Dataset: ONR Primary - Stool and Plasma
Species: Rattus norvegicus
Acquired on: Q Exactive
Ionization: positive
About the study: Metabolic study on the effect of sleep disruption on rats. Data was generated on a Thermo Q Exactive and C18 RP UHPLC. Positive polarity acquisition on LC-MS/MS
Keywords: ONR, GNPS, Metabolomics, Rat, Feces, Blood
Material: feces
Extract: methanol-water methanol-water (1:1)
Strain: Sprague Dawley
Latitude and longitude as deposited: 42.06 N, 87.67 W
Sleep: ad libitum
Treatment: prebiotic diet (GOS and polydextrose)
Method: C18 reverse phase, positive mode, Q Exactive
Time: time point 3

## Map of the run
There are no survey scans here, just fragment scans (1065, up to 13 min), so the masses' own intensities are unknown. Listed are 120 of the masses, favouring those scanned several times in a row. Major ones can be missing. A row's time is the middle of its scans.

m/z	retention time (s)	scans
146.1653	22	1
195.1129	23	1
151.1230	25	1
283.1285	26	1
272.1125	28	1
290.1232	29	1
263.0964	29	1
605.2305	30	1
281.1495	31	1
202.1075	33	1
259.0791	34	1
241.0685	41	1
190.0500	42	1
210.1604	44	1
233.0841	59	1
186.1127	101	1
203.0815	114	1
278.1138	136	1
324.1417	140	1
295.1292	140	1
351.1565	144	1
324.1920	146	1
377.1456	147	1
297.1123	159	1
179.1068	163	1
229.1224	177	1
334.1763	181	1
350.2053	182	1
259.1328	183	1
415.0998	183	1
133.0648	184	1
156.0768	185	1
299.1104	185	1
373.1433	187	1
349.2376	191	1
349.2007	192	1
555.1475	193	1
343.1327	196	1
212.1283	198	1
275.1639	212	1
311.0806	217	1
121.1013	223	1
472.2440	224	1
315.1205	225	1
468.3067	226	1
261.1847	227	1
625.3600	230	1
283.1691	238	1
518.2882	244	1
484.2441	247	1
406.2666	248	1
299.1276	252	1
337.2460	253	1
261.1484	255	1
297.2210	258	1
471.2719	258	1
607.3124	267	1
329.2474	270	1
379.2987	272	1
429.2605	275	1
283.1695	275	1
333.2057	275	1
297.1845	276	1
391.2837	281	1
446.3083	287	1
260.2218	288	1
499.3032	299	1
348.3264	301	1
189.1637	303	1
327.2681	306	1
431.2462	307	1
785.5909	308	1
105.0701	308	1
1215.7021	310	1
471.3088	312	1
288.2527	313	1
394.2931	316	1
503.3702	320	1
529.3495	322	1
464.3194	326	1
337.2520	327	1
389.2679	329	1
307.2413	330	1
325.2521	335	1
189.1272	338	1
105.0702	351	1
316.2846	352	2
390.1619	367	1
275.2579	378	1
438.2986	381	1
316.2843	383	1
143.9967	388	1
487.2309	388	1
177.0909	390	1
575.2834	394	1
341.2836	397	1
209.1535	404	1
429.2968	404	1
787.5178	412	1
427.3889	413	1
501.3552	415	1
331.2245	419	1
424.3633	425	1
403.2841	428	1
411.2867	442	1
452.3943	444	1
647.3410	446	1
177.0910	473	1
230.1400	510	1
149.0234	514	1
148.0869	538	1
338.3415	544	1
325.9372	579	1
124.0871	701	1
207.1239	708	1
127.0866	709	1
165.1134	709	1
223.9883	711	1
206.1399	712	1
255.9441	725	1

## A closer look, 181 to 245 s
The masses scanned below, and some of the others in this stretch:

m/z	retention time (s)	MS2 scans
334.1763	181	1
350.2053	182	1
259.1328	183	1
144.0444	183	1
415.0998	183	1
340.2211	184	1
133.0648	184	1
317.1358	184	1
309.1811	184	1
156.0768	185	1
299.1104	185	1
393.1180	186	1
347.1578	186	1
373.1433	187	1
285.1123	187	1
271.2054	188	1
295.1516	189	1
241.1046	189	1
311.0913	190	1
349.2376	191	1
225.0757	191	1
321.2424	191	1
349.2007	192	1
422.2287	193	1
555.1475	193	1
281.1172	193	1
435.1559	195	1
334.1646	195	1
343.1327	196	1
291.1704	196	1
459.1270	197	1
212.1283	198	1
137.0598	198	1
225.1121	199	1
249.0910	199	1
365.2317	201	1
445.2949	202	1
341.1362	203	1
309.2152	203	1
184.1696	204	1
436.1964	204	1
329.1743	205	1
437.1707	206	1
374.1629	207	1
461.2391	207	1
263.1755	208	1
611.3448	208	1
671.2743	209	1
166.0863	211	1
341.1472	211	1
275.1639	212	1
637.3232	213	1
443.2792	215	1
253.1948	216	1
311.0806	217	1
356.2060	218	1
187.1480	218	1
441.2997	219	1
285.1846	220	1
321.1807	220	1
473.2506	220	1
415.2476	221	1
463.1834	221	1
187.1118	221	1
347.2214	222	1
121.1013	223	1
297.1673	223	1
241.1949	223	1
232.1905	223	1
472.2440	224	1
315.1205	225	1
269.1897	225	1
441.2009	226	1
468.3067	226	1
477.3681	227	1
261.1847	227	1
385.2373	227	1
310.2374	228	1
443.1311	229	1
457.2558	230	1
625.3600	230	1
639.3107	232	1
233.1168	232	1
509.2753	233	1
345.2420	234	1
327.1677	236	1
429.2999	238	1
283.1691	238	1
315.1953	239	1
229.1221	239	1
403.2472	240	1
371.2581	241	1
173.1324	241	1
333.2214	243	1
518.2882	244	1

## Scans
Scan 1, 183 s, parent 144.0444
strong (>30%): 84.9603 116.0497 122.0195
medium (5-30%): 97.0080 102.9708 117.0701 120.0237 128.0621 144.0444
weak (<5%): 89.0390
The ion is C9H6NO+. Much of the strong signal is not assigned to this ion.

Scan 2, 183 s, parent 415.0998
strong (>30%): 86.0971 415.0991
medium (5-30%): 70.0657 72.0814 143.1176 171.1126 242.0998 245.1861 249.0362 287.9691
By mass alone: 86.0971 C5H12N+, 72.0814 C4H10N+, 70.0657 C4H8N+. Possible markers: 86.0971 (leucine or isoleucine immonium). Ranked ion formulas (unconfirmed): C17H23N2O6S2+ 0.16. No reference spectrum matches.

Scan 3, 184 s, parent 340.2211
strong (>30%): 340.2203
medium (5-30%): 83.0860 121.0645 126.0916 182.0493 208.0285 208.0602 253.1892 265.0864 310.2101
Tentative composition C15H31N3NaO4+. This ion alone may not settle the call.

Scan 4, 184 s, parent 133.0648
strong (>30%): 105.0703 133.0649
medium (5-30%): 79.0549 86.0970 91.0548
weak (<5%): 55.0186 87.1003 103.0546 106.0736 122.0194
Losses from the precursor: CO to 105.0703, C2H2O to 91.0548. By mass alone: 105.0703 C8H9+, 91.0548 C7H7+, 86.0970 C5H12N+, 79.0549 C6H7+. Possible markers: 86.0970 (leucine or isoleucine immonium). Formula: undetermined. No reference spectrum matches.

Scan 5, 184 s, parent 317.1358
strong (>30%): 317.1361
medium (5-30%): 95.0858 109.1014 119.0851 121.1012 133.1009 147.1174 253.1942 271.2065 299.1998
By mass alone: 147.1174 C11H15+, 133.1009 C10H13+, 121.1012 C9H13+, 119.0851 C9H11+, 109.1014 C8H13+, 95.0858 C7H11+. Formula: undetermined. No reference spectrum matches.

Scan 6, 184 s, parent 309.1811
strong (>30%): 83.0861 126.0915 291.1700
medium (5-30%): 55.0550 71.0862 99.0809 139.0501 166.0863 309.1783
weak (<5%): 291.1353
Tentative composition C19H26NaO2+. This ion alone may not settle the call.

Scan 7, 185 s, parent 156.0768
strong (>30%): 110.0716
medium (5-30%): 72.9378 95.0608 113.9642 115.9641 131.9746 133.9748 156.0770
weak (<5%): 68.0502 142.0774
Tentatively histidine, NC(Cc1c[nH]cn1)C(=O)O (C6H9N3O2, [M+H]+). Class: Carboxylic acids and derivatives.
Peak assignments: 156.0770: precursor; 110.0716: C5H8N3+ (loss of CH2O2); 95.0608: C5H7N2+ (loss of CH3NO2); 68.0502: C4H6N+ (loss of C2H4N2O2)
Candidates for C6H9N3O2 [M+H]+, with the chance of each: histidine, NC(Cc1c[nH]cn1)C(=O)O: 0.52; not listed: 0.48

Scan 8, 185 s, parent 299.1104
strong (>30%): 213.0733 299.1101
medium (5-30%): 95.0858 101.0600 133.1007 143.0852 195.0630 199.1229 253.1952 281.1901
By mass alone: 143.0852 C11H11+, 101.0600 C5H9O2+, 95.0858 C7H11+. Formula: undetermined. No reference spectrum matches.

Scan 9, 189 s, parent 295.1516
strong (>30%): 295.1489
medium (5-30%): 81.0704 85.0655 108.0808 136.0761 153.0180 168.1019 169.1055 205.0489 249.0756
By mass alone: 136.0761 C8H10NO+, 108.0808 C7H10N+, 81.0704 C6H9+. Possible markers: 136.0761 (tyrosine immonium). Formula: undetermined. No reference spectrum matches.

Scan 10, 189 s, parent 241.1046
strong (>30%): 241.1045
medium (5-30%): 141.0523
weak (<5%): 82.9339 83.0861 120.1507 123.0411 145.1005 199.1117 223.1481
Tentative composition C10H18NaO5+.
Peak assignments: 241.1045: precursor; 141.0523: C5H10NaO3+ (loss of C5H8O2); 123.0411: C5H8NaO2+ (loss of C5H10O3); 83.0861: C6H11+ (loss of C4H7NaO5)
Candidates for C10H18O5 [M+Na]+, with the chance of each: Di-tert-butyl dicarbonate, CC(C)(C)OC(=O)OC(=O)OC(C)(C)C: 0.25; not listed: 0.75

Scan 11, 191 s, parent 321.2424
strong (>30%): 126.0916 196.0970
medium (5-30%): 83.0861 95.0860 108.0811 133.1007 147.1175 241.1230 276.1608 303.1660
The ion is C20H33O3+. Much of the strong signal is not assigned to this ion.

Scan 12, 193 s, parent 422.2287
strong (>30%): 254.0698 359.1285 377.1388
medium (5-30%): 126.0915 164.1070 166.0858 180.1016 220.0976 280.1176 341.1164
Tentative composition C21H32N3O6+. A better scan would help confirm this. Much of the strong signal is not assigned to this ion.

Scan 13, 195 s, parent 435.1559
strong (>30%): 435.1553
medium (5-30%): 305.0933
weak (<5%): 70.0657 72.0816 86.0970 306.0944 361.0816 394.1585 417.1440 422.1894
Ion C19H28N2NaO6S+, likely [M+Na]+ of C19H28N2O6S; structure open.
Peak assignments: 435.1553: precursor; 305.0933: C13H18N2NaO3S+ (loss of C6H10O3); 86.0970: C5H12N+; 72.0816: C4H10N+; 70.0657: C4H8N+
Candidates for C19H28N2O6S [M+Na]+, with the chance of each: CC(C)(CO)C(O)C(=O)NCCC(=O)NCCSC(=O)C(O)c1ccccc1 (in silico): 0.17; CC(C)(CO)C(O)C(=O)NCCC(=O)NCCSC(=O)Cc1ccc(O)cc1 (in silico): 0.05; not listed: 0.78

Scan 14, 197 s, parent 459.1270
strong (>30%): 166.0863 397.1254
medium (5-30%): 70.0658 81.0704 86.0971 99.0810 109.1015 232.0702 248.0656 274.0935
By mass alone: 109.1015 C8H13+, 99.0810 C6H11O+, 86.0971 C5H12N+, 81.0704 C6H9+, 70.0658 C4H8N+. Ranked ion formulas (unconfirmed): C17H24N4O9P+ 0.33. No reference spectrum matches.

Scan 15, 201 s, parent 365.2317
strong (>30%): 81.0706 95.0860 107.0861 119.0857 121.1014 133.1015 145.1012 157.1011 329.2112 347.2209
Tentative composition C21H33O5+.
Peak assignments: 347.2209: C21H31O4+ (loss of H2O); 329.2112: C21H29O3+ (loss of 2 H2O); 157.1011: C12H13+; 145.1012: C11H13+; 133.1015: C10H13+; 121.1014: C9H13+; 119.0857: C9H11+; 107.0861: C8H11+; 95.0860: C7H11+; 81.0706: C6H9+
Candidates for C21H32O5 [M+H]+, with the chance of each: Tetrahydrocortisone, CC12CCC(O)CC1CCC1C2C(=O)CC2(C)C1CCC2(O)C(=O)CO: 0.08; 3a,11b,21-Trihydroxy-20-oxo-5b-pregnan-18-al, CC12CCC(O)CC1CCC1C2C(O)CC2(C=O)C(C(=O)CO)CCC12: 0.05; Tetrahydroaldosterone, CC12CCC(O)CC1CCC1C2C2CC3(C(O)O2)C(C(=O)CO)CCC13: 0.04; not listed: 0.83

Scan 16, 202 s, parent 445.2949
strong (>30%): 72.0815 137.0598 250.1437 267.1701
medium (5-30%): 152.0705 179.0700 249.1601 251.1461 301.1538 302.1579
The ion is C27H41O5+. A better scan would help confirm this. Much of the strong signal is not assigned to this ion.

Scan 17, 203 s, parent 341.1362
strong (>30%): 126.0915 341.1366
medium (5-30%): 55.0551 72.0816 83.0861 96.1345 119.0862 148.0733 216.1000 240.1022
By mass alone: 126.0915 C7H12NO+, 119.0862 C9H11+, 83.0861 C6H11+. Ranked ion formulas (unconfirmed): C12H25N2O7S+ 0.10. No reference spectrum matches.

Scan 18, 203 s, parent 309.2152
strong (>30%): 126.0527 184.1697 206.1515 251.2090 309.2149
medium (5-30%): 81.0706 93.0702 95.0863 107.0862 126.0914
Tentatively carboxymethyl-dimethyl-[3-(octanoylamino)propyl]azanium, CCCCCCCC(=O)NCCC[N+](C)(C)CC(=O)[O-] (C15H30N2O3, [M+Na]+). Class: Carboxylic acids and derivatives.
Peak assignments: 309.2149: precursor; 251.2090: C13H28N2NaO+ (loss of C2H2O2); 206.1515: C11H21NNaO+ (loss of C4H9NO2); 184.1697: C11H22NO+ (loss of C4H8NNaO2); 126.0914: C7H12NO+ (loss of C8H18NNaO2); 126.0527: C4H9NNaO2+ (loss of C11H21NO); 107.0862: C8H11+; 95.0863: C7H11+; 93.0702: C7H9+; 81.0706: C6H9+
Candidates for C15H30N2O3 [M+Na]+, with the chance of each: carboxymethyl-dimethyl-[3-(octanoylamino)propyl]azanium, CCCCCCCC(=O)NCCC[N+](C)(C)CC(=O)[O-]: 0.69; not listed: 0.31

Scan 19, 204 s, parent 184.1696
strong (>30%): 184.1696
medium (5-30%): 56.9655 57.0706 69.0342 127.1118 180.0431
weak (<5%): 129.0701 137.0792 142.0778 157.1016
The ion is C11H22NO+. A better scan would help confirm this.
Peak assignments: 184.1696: precursor; 127.1118: C8H15O+ (loss of C3H7N); 69.0342: C4H5O+ (loss of C7H17N); 57.0706: C4H9+ (loss of C7H13NO)

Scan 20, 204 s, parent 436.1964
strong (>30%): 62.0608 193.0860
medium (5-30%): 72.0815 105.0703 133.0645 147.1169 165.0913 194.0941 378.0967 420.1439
By mass alone: 165.0913 C10H13O2+, 147.1169 C11H15+, 105.0703 C8H9+. Formula: undetermined. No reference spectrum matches.

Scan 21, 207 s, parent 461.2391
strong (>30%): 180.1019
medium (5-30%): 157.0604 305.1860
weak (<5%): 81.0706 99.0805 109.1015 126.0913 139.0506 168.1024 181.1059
Tentative composition C23H33N4O6+. This ion alone may not settle the call.
Peak assignments: 305.1860: C17H25N2O3+ (loss of C6H8N2O3); 180.1019: C10H14NO2+; 168.1024: C9H14NO2+; 157.0604: C6H9N2O3+; 126.0913: C7H12NO+

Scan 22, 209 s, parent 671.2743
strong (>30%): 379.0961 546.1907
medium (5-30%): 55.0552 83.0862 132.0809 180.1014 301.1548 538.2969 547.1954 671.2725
By mass alone: 132.0809 C9H10N+, 83.0862 C6H11+. Formula: undetermined. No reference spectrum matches.

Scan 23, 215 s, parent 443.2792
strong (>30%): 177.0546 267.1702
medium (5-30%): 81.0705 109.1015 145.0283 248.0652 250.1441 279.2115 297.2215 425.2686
Tentative composition C27H39O5+. A better scan would help confirm this.
Peak assignments: 425.2686: C27H37O4+ (loss of H2O); 297.2215: C21H29O+ (loss of C6H10O4); 279.2115: C21H27+ (loss of C6H12O5); 177.0546: C10H9O3+; 145.0283: C9H5O2+; 109.1015: C8H13+; 81.0705: C6H9+
Candidates for C27H38O5 [M+H]+, with the chance of each: CC(CC(=O)OCC#CCO)C1CCC2C3C(=O)CC4CC(=O)CCC4(C)C3CCC12C (in silico): 0.13; not listed: 0.87

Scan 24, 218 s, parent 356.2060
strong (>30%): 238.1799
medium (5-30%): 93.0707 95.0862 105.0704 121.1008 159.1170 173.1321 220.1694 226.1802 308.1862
Tentative composition C18H30NO6+.
Peak assignments: 308.1862: C17H26NO4+ (loss of CH4O2); 238.1799: C14H24NO2+ (loss of C4H6O4); 226.1802: C13H24NO2+ (loss of C5H6O4); 220.1694: C14H22NO+ (loss of C4H8O5); 173.1321: C13H17+ (loss of C5H13NO6); 159.1170: C12H15+ (loss of C6H15NO6); 121.1008: C9H13+; 105.0704: C8H9+; 95.0862: C7H11+; 93.0707: C7H9+

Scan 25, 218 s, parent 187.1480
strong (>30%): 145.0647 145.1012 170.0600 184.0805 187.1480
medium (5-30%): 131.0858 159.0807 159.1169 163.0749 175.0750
Tentative composition C14H19+. A better scan would help confirm this.

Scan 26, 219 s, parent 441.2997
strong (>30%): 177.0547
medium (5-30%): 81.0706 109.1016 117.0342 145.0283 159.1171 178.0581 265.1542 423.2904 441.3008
Tentative composition C28H41O4+. The call may need more than this one scan.
Peak assignments: 441.3008: precursor; 423.2904: C28H39O3+ (loss of H2O); 177.0547: C10H9O3+; 159.1171: C12H15+; 145.0283: C9H5O2+; 117.0342: C8H5O+; 109.1016: C8H13+; 81.0706: C6H9+

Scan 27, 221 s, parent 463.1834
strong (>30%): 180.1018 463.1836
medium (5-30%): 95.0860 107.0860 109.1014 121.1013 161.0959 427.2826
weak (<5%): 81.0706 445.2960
Tentative composition C24H28N2NaO6+. A better scan would help confirm this.
Peak assignments: 463.1836: precursor; 180.1018: C10H14NO2+; 161.0959: C11H13O+; 121.1013: C9H13+; 109.1014: C8H13+; 107.0860: C8H11+; 95.0860: C7H11+; 81.0706: C6H9+

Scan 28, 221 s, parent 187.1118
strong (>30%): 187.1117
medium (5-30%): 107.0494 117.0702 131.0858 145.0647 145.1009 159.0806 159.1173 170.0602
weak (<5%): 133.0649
Losses from the precursor: CO to 159.1173, C2H4 to 159.0806, C2H2O to 145.1009, C3H6 to 145.0647. By mass alone: 159.1173 C12H15+, 145.1009 C11H13+, 131.0858 C10H11+, 117.0702 C9H9+, 107.0494 C7H7O+. Formula: undetermined. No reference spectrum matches.

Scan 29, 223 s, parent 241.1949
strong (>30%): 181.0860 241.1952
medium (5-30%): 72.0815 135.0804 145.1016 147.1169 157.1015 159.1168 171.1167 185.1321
Tentative composition C18H25+.
Peak assignments: 241.1952: precursor; 185.1321: C14H17+ (loss of C4H8); 171.1167: C13H15+ (loss of C5H10); 159.1168: C12H15+ (loss of C6H10); 157.1015: C12H13+ (loss of C6H12); 147.1169: C11H15+ (loss of C7H10); 145.1016: C11H13+ (loss of C7H12)
Candidates, with the chance of each: 19 norandrosterone, CC12CCC3C4CCC(O)CC4CCC3C1CCC2=O as [M+H-2H2O]+: 0.28; CC1=C2CCC3C4=C(CCC3C2CC1)CC(O)CC4 as [M+H-H2O]+: 0.08; C=C1C=C2CCCC3CC=CC4(C1C4(C)C)C23C as [M+H]+: 0.03; CC12CCC3C4=C(CCCC4)CCC3C1CCC2=O as [M+H-H2O]+: 0.03; not listed: 0.58

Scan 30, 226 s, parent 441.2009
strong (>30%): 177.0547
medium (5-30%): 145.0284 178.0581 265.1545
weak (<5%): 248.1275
Diferuloyl putrescine, C24H28N2O6, [M+H]+, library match (level 2). SMILES COc1cc(C=CC(=O)NCCCCNC(=O)C=Cc2ccc(O)c(OC)c2)ccc1O. Compound class: Benzenoids / Phenols.
Peak assignments: 265.1545: C14H21N2O3+ (loss of C10H8O3); 248.1275: C14H18NO3+ (loss of C10H11NO3); 177.0547: C10H9O3+ feruloyl acylium; 145.0284: C9H5O2+

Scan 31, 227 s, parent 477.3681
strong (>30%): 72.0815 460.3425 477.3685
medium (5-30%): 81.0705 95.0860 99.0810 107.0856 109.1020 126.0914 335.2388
Ion C28H49N2O4+, likely [M+H]+ of C28H48N2O4; structure open. Class: Steroids and steroid derivatives.
Peak assignments: 477.3685: precursor; 460.3425: C28H46NO4+ (loss of NH3); 126.0914: C7H12NO+; 109.1020: C8H13+; 107.0856: C8H11+; 99.0810: C6H11O+; 95.0860: C7H11+; 81.0705: C6H9+; 72.0815: C4H10N+

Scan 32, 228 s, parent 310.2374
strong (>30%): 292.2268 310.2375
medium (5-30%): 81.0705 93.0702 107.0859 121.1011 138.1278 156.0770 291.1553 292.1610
Tentative composition C18H32NO3+. This ion alone may not settle the call.
Peak assignments: 310.2375: precursor; 292.2268: C18H30NO2+ (loss of H2O); 138.1278: C9H16N+ (loss of C9H16O3); 121.1011: C9H13+ (loss of C9H19NO3); 107.0859: C8H11+; 93.0702: C7H9+; 81.0705: C6H9+

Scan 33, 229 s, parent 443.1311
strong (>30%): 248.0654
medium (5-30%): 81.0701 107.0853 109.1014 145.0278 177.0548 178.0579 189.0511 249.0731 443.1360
Tentative composition C21H24NaO9+.
Peak assignments: 443.1360: precursor; 249.0731: C11H14NaO5+ (loss of C10H10O4); 248.0654: C11H13NaO5+•; 177.0548: C10H9O3+; 145.0278: C9H5O2+; 109.1014: C8H13+; 107.0853: C8H11+; 81.0701: C6H9+

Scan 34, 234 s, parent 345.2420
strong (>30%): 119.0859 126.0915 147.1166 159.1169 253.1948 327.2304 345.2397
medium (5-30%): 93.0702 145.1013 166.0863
The ion is C22H33O3+.
Peak assignments: 345.2397: precursor; 253.1948: C19H25+ (loss of C3H8O3); 159.1169: C12H15+ (loss of C10H18O3); 147.1166: C11H15+ (loss of C11H18O3); 145.1013: C11H13+; 119.0859: C9H11+; 93.0702: C7H9+

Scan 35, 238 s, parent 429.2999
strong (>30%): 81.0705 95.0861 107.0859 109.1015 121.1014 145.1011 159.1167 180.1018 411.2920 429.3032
The ion is C27H41O4+.
Peak assignments: 429.3032: precursor; 159.1167: C12H15+; 145.1011: C11H13+; 121.1014: C9H13+; 109.1015: C8H13+; 107.0859: C8H11+; 95.0861: C7H11+; 81.0705: C6H9+

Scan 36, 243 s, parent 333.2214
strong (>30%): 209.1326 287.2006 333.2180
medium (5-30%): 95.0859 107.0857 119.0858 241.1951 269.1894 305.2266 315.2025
Losses from the precursor: CO to 305.2266. By mass alone: 119.0858 C9H11+, 107.0857 C8H11+, 95.0859 C7H11+. Formula: undetermined. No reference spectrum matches.

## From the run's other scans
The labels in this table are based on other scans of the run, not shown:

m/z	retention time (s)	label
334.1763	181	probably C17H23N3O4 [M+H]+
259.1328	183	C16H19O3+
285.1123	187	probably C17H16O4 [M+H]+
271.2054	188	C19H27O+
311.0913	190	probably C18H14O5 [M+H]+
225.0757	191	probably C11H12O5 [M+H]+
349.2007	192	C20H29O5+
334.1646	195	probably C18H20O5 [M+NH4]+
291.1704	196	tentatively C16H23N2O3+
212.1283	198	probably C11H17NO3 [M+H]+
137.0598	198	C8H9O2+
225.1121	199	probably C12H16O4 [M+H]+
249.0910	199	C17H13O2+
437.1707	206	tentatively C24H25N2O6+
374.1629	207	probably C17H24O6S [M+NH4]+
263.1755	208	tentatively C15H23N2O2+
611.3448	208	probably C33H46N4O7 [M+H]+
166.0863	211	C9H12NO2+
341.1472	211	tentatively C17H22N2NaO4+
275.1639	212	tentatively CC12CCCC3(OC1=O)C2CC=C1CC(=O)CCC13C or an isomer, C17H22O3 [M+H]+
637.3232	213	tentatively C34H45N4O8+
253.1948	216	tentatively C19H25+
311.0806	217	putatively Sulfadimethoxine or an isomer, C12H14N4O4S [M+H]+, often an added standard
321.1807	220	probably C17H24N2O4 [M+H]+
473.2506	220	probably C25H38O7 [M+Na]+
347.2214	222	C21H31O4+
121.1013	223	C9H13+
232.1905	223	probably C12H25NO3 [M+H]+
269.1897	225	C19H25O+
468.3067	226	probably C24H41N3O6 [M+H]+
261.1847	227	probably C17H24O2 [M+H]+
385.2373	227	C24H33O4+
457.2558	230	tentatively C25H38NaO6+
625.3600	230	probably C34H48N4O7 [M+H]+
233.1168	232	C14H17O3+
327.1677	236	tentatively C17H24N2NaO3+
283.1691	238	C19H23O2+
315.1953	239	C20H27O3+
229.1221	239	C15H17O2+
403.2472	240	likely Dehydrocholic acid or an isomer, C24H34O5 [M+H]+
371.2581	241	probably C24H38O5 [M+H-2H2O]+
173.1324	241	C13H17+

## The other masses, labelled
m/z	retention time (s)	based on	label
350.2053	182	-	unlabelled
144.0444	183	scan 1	probably C9H6NO+ (the spectrum may be mixed)
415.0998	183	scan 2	unlabelled
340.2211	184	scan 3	tentatively C15H31N3NaO4+
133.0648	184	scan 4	unlabelled
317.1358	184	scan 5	unlabelled
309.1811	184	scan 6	tentatively C19H26NaO2+
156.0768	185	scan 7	tentatively histidine, C6H9N3O2 [M+H]+
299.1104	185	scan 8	unlabelled
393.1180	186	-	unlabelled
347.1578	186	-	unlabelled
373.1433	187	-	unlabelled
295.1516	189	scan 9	unlabelled
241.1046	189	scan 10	tentatively C10H18NaO5+
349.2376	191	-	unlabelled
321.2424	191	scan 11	probably C20H33O3+ (the spectrum may be mixed)
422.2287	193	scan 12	tentatively C21H32N3O6+ (the spectrum may be mixed)
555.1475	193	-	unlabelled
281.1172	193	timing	probably [M+H-2H2O]+ of the molecule that gives 334.1646 (C18H20O5)
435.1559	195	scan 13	probably C19H28N2O6S [M+Na]+
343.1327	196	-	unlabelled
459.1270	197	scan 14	unlabelled
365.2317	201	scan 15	tentatively C21H33O5+
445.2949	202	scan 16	probably C27H41O5+ (the spectrum may be mixed)
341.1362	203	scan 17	unlabelled
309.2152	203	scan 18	tentatively carboxymethyl-dimethyl-[3-(octanoylamino)propyl]azanium, C15H30N2O3 [M+Na]+, usually a lab contaminant
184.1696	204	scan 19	probably C11H22NO+
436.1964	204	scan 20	unlabelled
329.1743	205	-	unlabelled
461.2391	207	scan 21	tentatively C23H33N4O6+
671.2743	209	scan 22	unlabelled
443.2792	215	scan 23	tentatively C27H39O5+
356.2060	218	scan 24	tentatively C18H30NO6+
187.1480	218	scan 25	tentatively C14H19+
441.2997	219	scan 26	tentatively C28H41O4+
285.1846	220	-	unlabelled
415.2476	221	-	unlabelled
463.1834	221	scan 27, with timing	probably [M+Na]+ of the molecule that gives 441.2009 (putatively Diferuloyl putrescine)
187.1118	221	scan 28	unlabelled
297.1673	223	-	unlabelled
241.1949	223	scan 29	tentatively C18H25+
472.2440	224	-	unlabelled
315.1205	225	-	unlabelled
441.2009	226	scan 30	putatively Diferuloyl putrescine, C24H28N2O6 [M+H]+
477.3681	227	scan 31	probably C28H48N2O4 [M+H]+
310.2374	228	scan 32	tentatively C18H32NO3+
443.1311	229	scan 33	tentatively C21H24NaO9+
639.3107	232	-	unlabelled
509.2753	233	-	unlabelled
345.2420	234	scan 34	C22H33O3+
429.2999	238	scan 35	C27H41O4+
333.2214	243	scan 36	unlabelled
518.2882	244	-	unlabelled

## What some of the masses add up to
- At 195 s, 2 masses probably come from one molecule, C18H20O5: 334.1646 [M+NH4]+ and 281.1172 [M+H-2H2O]+.
- At 226 s, 2 masses probably come from one molecule, putatively Diferuloyl putrescine (C24H28N2O6): 441.2009 [M+H]+ and 463.1834 [M+Na]+.